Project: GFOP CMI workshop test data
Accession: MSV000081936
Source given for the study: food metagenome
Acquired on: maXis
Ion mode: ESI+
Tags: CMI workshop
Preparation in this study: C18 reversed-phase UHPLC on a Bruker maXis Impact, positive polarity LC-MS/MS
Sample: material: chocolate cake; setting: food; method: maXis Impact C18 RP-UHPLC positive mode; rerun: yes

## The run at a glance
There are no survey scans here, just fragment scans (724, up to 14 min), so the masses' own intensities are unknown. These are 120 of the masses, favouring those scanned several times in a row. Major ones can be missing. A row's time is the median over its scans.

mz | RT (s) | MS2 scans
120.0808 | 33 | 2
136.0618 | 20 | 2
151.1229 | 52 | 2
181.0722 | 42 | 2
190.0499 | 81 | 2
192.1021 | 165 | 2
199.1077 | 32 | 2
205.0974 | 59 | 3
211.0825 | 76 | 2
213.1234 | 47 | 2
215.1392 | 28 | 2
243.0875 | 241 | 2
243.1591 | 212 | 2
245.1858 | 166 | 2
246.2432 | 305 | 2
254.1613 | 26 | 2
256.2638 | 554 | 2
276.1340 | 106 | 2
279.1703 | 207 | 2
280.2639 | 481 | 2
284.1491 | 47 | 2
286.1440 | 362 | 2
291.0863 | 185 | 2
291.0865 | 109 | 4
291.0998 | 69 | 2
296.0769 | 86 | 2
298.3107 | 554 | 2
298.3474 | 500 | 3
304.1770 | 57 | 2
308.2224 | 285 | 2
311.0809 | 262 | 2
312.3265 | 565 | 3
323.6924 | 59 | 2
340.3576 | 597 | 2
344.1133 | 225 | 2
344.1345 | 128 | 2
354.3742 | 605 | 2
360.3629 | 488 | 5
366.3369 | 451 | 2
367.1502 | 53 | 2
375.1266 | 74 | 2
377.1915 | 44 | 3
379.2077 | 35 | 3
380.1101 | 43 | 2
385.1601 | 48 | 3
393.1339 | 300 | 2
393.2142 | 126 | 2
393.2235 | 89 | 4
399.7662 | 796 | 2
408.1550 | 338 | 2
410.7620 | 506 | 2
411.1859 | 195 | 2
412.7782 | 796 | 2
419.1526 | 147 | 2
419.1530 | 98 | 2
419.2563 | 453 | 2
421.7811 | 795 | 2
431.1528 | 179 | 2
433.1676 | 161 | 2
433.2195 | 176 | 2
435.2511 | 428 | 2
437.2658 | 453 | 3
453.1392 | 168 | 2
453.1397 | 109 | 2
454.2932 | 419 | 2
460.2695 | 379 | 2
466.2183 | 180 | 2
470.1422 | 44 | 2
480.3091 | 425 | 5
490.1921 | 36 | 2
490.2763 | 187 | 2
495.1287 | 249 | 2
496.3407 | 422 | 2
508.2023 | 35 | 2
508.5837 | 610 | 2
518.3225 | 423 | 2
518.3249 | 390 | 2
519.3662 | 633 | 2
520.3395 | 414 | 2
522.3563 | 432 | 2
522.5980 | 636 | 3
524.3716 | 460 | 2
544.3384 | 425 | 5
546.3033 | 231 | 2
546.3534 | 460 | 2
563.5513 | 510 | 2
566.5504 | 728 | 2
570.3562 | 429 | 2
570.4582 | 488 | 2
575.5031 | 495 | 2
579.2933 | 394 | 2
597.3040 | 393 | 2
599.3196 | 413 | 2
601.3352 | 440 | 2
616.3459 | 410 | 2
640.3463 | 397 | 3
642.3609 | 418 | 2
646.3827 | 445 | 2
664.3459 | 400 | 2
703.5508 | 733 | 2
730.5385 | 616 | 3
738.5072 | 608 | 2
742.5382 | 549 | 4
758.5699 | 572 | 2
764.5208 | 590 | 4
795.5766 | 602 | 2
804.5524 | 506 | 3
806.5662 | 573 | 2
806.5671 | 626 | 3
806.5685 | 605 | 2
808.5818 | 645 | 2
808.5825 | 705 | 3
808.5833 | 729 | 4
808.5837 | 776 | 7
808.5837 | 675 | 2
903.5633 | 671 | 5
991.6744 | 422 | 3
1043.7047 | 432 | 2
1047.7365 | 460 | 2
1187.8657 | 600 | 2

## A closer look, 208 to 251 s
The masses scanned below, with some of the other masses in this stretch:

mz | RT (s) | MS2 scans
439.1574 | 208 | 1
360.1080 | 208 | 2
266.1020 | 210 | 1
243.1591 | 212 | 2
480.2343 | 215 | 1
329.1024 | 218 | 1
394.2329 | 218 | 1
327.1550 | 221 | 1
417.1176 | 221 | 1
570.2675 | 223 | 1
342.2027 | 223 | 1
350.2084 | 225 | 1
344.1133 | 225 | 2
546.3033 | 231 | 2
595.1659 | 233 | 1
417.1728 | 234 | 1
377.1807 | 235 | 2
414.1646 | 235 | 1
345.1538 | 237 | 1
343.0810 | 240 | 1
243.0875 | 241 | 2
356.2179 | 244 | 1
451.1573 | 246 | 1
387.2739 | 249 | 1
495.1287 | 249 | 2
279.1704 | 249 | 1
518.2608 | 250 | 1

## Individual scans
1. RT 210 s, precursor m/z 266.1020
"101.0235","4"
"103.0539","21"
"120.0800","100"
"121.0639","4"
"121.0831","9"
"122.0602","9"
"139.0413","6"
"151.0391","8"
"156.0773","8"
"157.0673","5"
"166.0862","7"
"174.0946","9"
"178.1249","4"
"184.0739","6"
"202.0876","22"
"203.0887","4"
Small ions: 122.0602 C7H8NO+, 103.0539 C8H7+.

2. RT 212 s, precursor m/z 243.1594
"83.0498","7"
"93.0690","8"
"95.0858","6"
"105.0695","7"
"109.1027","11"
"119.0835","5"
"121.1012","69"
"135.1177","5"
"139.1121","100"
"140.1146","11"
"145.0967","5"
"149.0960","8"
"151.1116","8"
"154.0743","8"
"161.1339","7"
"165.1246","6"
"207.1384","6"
Likely formula C13H22O4 ([M+H]+, ion C13H23O4+).
Annotated peaks: 83.0498 = C5H7O+; 93.0690 = C7H9+; 95.0858 = C7H11+; 105.0695 = C8H9+; 121.1012 = C9H13+; 135.1177 = C10H15+; 139.1121 = C9H15O+; 149.0960 = C10H13O+; 151.1116 = C10H15O+; 207.1384 = C13H19O2+

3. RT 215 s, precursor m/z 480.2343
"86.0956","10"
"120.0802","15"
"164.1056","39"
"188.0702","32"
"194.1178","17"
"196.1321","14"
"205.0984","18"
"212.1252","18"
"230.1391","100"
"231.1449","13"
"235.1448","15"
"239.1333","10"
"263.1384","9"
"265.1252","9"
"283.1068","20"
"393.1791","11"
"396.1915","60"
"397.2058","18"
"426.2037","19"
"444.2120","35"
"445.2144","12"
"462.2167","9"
Likely formula C23H33N3O8 ([M+H]+, ion C23H34N3O8+).
Structure candidates for C23H33N3O8 [M+H]+, most likely first: 0.15 CC(C)CC(NCC(=O)C(O)C(O)C(O)CO)C(=O)NC(Cc1c[nH]c2ccccc12)C(=O)O (in silico); 0.04 CCC(C)C(NCC(=O)C(O)C(O)C(O)CO)C(=O)NC(Cc1c[nH]c2ccccc12)C(=O)O (in silico); 0.81 something else
Annotated peaks: 86.0956 = C5H12N+; 120.0802 = C8H10N+; 188.0702 = C11H10NO2+; 194.1178 = C11H16NO2+; 212.1252 = C6H18N3O5+; 230.1391 = C11H20NO4+; 235.1448 = C13H19N2O2+; 263.1384 = C14H19N2O3+; 393.1791 = C20H27NO7+•; 396.1915 = C22H26N3O4+; 426.2037 = C23H28N3O5+; 444.2120 = C23H30N3O6+

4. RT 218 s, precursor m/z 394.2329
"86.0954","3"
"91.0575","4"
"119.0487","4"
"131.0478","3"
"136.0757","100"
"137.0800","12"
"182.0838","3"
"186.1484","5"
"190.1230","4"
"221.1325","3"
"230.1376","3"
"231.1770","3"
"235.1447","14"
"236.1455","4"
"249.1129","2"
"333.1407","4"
Likely formula C20H31N3O5 ([M+H]+, ion C20H32N3O5+).
Structure candidates for C20H31N3O5 [M+H]+, most likely first: 0.08 Tyr-Val-Ile, CCC(C)C(NC(=O)C(NC(=O)C(N)Cc1ccc(O)cc1)C(C)C)C(=O)O; 0.07 Tyr-Val-Leu, CC(C)CC(NC(=O)C(NC(=O)C(N)Cc1ccc(O)cc1)C(C)C)C(=O)O; 0.85 something else
Annotated peaks: 119.0487 = C8H7O+; 136.0757 = C8H10NO+; 186.1484 = C10H20NO2+; 235.1447 = C13H19N2O2+

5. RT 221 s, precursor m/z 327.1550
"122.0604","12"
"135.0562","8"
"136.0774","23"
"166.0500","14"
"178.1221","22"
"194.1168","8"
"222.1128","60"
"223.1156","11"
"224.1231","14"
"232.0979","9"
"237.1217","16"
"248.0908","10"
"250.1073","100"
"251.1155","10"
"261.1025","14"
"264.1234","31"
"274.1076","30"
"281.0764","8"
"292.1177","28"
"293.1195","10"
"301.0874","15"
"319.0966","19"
Likely formula C15H22N2O6 ([M+H]+, ion C15H23N2O6+).
Annotated peaks: 122.0604 = C7H8NO+; 135.0562 = C7H7N2O+; 166.0500 = C8H8NO3+; 178.1221 = C11H16NO+; 194.1168 = C11H16NO2+; 222.1128 = C12H16NO3+; 232.0979 = C13H14NO3+; 250.1073 = C13H16NO4+; 251.1155 = C13H17NO4+•; 264.1234 = C14H18NO4+; 274.1076 = C15H16NO4+; 292.1177 = C15H18NO5+

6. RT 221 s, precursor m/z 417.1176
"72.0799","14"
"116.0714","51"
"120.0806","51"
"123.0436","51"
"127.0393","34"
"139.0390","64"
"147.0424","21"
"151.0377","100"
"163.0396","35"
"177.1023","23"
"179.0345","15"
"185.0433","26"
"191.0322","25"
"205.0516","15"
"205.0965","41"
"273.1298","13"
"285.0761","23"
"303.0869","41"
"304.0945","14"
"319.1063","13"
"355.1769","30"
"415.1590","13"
Precursor loses C5H8O4 to 285.0761. Small ions: 139.0390 C7H7O3+, 127.0393 C6H7O3+, 120.0806 C8H10N+, 116.0714 C5H10NO2+. Often a marker: 120.0806 (phenylalanine immonium); isomers are possible.

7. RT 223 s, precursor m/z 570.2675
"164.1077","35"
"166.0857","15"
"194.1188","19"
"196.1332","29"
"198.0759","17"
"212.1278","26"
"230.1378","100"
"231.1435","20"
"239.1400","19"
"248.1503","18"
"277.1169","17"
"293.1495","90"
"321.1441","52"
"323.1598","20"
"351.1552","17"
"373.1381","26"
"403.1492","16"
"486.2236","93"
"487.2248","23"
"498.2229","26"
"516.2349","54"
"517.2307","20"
Precursor loses 3 H2O to 516.2349. Small ions: 164.1077 C10H14NO+.

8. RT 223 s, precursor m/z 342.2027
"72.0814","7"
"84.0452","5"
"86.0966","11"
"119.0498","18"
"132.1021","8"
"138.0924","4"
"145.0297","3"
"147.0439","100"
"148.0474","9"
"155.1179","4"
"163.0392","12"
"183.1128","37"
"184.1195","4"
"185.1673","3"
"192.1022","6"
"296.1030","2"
Tentative composition C16H28N3O5+. This ion alone may not settle the call.
Annotated peaks: 72.0814 = C4H10N+; 84.0452 = C4H6NO+; 86.0966 = C5H12N+; 119.0498 = C8H7O+; 132.1021 = C6H14NO2+; 147.0439 = C9H7O2+; 163.0392 = C9H7O3+; 183.1128 = C9H15N2O2+; 192.1022 = C11H14NO2+

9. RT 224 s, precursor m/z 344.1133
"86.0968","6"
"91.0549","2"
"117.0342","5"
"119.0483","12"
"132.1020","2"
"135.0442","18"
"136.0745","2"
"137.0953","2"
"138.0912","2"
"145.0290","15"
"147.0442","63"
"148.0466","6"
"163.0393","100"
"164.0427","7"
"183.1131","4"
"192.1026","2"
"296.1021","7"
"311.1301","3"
The ion is C18H18NO6+.
Annotated peaks: 117.0342 = C8H5O+; 119.0483 = C8H7O+; 135.0442 = C8H7O2+; 145.0290 = C9H5O2+; 147.0442 = C9H7O2+; 163.0393 = C9H7O3+

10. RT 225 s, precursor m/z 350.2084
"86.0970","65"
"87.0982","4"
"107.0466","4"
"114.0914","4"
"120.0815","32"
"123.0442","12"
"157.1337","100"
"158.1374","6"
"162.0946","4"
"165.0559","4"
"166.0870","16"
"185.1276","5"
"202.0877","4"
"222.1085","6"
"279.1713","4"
[M+H]+ of C18H27N3O4; a weak lead is Ile-Ala-Phe, CCC(C)C(N)C(=O)NC(C)C(=O)NC(Cc1ccccc1)C(=O)O or something close to it. Class: Polypeptides.
Annotated peaks: 86.0970 = C5H12N+; 120.0815 = C8H10N+; 123.0442 = C7H7O2+; 157.1337 = C8H17N2O+; 166.0870 = C9H12NO2+; 279.1713 = C15H23N2O3+

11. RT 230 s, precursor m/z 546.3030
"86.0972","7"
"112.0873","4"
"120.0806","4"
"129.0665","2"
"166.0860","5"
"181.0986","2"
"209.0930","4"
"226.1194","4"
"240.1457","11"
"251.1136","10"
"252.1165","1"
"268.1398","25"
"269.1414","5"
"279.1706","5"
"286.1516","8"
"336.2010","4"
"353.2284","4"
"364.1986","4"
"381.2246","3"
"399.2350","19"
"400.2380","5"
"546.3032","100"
Likely formula C26H39N7O6 ([M+H]+, ion C26H40N7O6+).
Structure candidates for C26H39N7O6 [M+H]+, most likely first: 0.09 CC(C)CC(NC(=O)C(CCCNC(=N)N)NC(=O)C1CCC(=O)N1)C(=O)NC(Cc1ccccc1)C(=O)O (in silico); 0.08 CCC(C)C(NC(=O)C(CCCNC(=N)N)NC(=O)C1CCC(=O)N1)C(=O)NC(Cc1ccccc1)C(=O)O (in silico); 0.83 something else
Annotated peaks: 86.0972 = C5H12N+; 112.0873 = C5H10N3+; 120.0806 = C8H10N+; 129.0665 = C5H9N2O2+; 166.0860 = C9H12NO2+; 209.0930 = C10H13N2O3+; 226.1194 = C10H16N3O3+; 240.1457 = C10H18N5O2+; 251.1136 = C11H15N4O3+; 268.1398 = C11H18N5O3+; 279.1706 = C15H23N2O3+; 286.1516 = C11H20N5O4+; 364.1986 = C17H26N5O4+; 381.2246 = C17H29N6O4+; 399.2350 = C17H31N6O5+; 546.3032 = C26H40N7O6+ (precursor)

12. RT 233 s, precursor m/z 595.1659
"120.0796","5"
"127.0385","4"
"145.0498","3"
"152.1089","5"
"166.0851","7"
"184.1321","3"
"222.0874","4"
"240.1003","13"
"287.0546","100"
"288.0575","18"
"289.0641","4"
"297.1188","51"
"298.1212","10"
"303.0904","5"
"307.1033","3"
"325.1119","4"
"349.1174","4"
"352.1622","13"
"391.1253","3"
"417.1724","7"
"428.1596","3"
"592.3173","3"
Tentative composition C27H31O15+. Class: Flavonoids.
Annotated peaks: 127.0385 = C6H7O3+; 240.1003 = C12H16O5+•; 287.0546 = C15H11O6+; 297.1188 = C11H21O9+

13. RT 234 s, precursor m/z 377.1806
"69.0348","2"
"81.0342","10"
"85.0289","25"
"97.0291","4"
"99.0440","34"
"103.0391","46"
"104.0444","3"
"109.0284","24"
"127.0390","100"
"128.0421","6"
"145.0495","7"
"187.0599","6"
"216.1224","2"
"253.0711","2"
The ion is C17H29O9+.
Structure candidates for C17H30O10 [M+H-H2O]+, most likely first: 0.11 CCCC(C)OC1OC(COC(=O)CC(C)(O)CC(=O)O)C(O)C(O)C1O; 0.89 something else
Annotated peaks: 81.0342 = C5H5O+; 85.0289 = C4H5O2+; 97.0291 = C5H5O2+; 99.0440 = C5H7O2+; 103.0391 = C4H7O3+; 109.0284 = C6H5O2+; 127.0390 = C6H7O3+; 145.0495 = C6H9O4+; 187.0599 = C8H11O5+

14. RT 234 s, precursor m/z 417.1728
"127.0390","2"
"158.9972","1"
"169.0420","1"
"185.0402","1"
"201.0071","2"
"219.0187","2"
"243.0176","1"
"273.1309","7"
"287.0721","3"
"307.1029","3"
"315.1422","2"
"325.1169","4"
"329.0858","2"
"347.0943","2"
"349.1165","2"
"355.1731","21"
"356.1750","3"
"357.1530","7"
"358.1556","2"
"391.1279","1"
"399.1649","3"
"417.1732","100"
[M+Na]+ of C17H30O10; a weak lead is CCCC(C)OC1OC(COC(=O)CC(C)(O)CC(=O)O)C(O)C(O)C1O or something close to it.
Annotated peaks: 127.0390 = C6H7O3+; 273.1309 = C11H22NaO6+; 307.1029 = C12H19O9+; 315.1422 = C13H24NaO7+; 329.0858 = C12H18NaO9+; 347.0943 = C12H20NaO10+; 355.1731 = C16H28NaO7+; 357.1530 = C15H26NaO8+; 417.1732 = C17H30NaO10+ (precursor)

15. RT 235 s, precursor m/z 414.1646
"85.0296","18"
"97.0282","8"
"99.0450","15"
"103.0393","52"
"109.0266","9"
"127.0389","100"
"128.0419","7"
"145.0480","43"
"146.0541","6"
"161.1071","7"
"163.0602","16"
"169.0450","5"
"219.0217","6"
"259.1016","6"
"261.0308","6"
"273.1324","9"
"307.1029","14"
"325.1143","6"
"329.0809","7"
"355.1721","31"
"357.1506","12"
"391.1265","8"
Small ions: 161.1071 C10H13N2+, 127.0389 C6H7O3+, 103.0393 C4H7O3+.

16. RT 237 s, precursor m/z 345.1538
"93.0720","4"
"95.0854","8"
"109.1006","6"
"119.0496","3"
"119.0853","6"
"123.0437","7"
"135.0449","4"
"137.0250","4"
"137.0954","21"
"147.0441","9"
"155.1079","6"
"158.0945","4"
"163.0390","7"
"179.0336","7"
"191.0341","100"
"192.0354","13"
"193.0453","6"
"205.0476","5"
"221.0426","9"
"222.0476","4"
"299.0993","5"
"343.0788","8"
Tentative composition C16H25O8+. A better scan would help confirm this. Some main peaks are unassigned, so the spectrum may be mixed.

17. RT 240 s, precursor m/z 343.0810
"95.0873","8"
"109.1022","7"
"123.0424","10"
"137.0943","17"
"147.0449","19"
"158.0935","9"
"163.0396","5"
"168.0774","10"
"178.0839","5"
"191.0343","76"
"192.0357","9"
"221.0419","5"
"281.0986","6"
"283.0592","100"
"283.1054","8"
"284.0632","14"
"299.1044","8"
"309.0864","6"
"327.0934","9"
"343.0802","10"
Tentative composition C18H15O7+.
Annotated peaks: 147.0449 = C9H7O2+; 163.0396 = C9H7O3+; 191.0343 = C10H7O4+; 283.0592 = C16H11O5+; 343.0802 = C18H15O7+ (precursor)

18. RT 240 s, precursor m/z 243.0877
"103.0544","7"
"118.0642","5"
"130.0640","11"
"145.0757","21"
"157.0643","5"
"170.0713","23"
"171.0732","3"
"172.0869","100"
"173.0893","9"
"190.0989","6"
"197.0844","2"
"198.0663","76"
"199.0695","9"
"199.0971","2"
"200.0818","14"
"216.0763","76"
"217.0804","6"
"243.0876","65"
Level 2: lumichrome | C12H10N4O2 | [M+H]+ | Cc1cc2nc3[nH]c(=O)[nH]c(=O)c3nc2cc1C Stereochemistry is not determined.
Annotated peaks: 103.0544 = C8H7+; 145.0757 = C9H9N2+; 170.0713 = C10H8N3+; 172.0869 = C10H10N3+; 198.0663 = C11H8N3O+; 199.0971 = C11H11N4+; 200.0818 = C11H10N3O+; 216.0763 = C11H10N3O2+; 243.0876 = C12H11N4O2+ (precursor)

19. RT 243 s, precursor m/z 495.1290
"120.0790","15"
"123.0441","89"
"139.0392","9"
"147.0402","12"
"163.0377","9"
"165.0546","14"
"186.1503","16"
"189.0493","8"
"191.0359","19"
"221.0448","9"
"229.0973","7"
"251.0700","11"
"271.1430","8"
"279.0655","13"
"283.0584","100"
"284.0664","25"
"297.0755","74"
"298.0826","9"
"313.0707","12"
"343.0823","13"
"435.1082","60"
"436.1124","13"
Precursor loses C2H4O2 to 435.1082. Small ions: 139.0392 C7H7O3+, 123.0441 C7H7O2+.

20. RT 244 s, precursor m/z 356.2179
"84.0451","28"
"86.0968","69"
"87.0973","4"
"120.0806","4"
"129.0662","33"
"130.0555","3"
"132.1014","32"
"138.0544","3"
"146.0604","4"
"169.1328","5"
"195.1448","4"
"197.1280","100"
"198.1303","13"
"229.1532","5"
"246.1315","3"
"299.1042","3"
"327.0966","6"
The ion is C17H30N3O5+.
Annotated peaks: 84.0451 = C4H6NO+; 86.0968 = C5H12N+; 129.0662 = C5H9N2O2+; 132.1014 = C6H14NO2+; 146.0604 = C9H8NO+; 169.1328 = C9H17N2O+; 197.1280 = C10H17N2O2+

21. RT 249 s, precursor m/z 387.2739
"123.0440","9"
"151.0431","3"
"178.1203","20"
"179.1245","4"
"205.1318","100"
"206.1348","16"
The ion is C20H36N4NaO2+.
Annotated peaks: 123.0440 = C7H7O2+; 178.1203 = C9H17NNaO+; 205.1318 = C10H18N2NaO+

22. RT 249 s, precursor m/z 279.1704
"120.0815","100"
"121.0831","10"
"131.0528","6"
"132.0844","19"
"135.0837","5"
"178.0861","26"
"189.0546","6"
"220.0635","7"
Likely formula C15H22N2O3 ([M+H]+, ion C15H23N2O3+).
Annotated peaks: 120.0815 = C8H10N+; 178.0861 = C10H12NO2+

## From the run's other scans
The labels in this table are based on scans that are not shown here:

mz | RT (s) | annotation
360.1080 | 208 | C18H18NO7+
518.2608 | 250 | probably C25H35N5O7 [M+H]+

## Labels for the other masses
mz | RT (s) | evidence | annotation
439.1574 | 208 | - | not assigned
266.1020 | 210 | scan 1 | not assigned
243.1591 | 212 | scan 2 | probably C13H22O4 [M+H]+
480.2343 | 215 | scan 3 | probably C23H33N3O8 [M+H]+
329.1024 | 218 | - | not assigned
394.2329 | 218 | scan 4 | probably C20H31N3O5 [M+H]+
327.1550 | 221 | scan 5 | probably C15H22N2O6 [M+H]+
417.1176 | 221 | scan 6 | not assigned
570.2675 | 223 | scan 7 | not assigned
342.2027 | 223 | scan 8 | tentatively C16H28N3O5+
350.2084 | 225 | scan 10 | tentatively Ile-Ala-Phe or an isomer, C18H27N3O4 [M+H]+
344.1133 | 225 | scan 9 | C18H18NO6+
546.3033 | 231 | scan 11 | probably C26H39N7O6 [M+H]+
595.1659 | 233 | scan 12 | tentatively C27H31O15+
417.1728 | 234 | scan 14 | tentatively CCCC(C)OC1OC(COC(=O)CC(C)(O)CC(=O)O)C(O)C(O)C1O or an isomer, C17H30O10 [M+Na]+
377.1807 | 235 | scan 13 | C17H29O9+
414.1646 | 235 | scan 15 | not assigned
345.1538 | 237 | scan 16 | tentatively C16H25O8+ (the spectrum may be mixed)
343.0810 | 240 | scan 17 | tentatively C18H15O7+
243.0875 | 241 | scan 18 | putatively lumichrome, C12H10N4O2 [M+H]+
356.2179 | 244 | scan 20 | C17H30N3O5+
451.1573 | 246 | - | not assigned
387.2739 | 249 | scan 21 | C20H36N4NaO2+
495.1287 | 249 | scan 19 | not assigned
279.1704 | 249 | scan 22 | probably C15H22N2O3 [M+H]+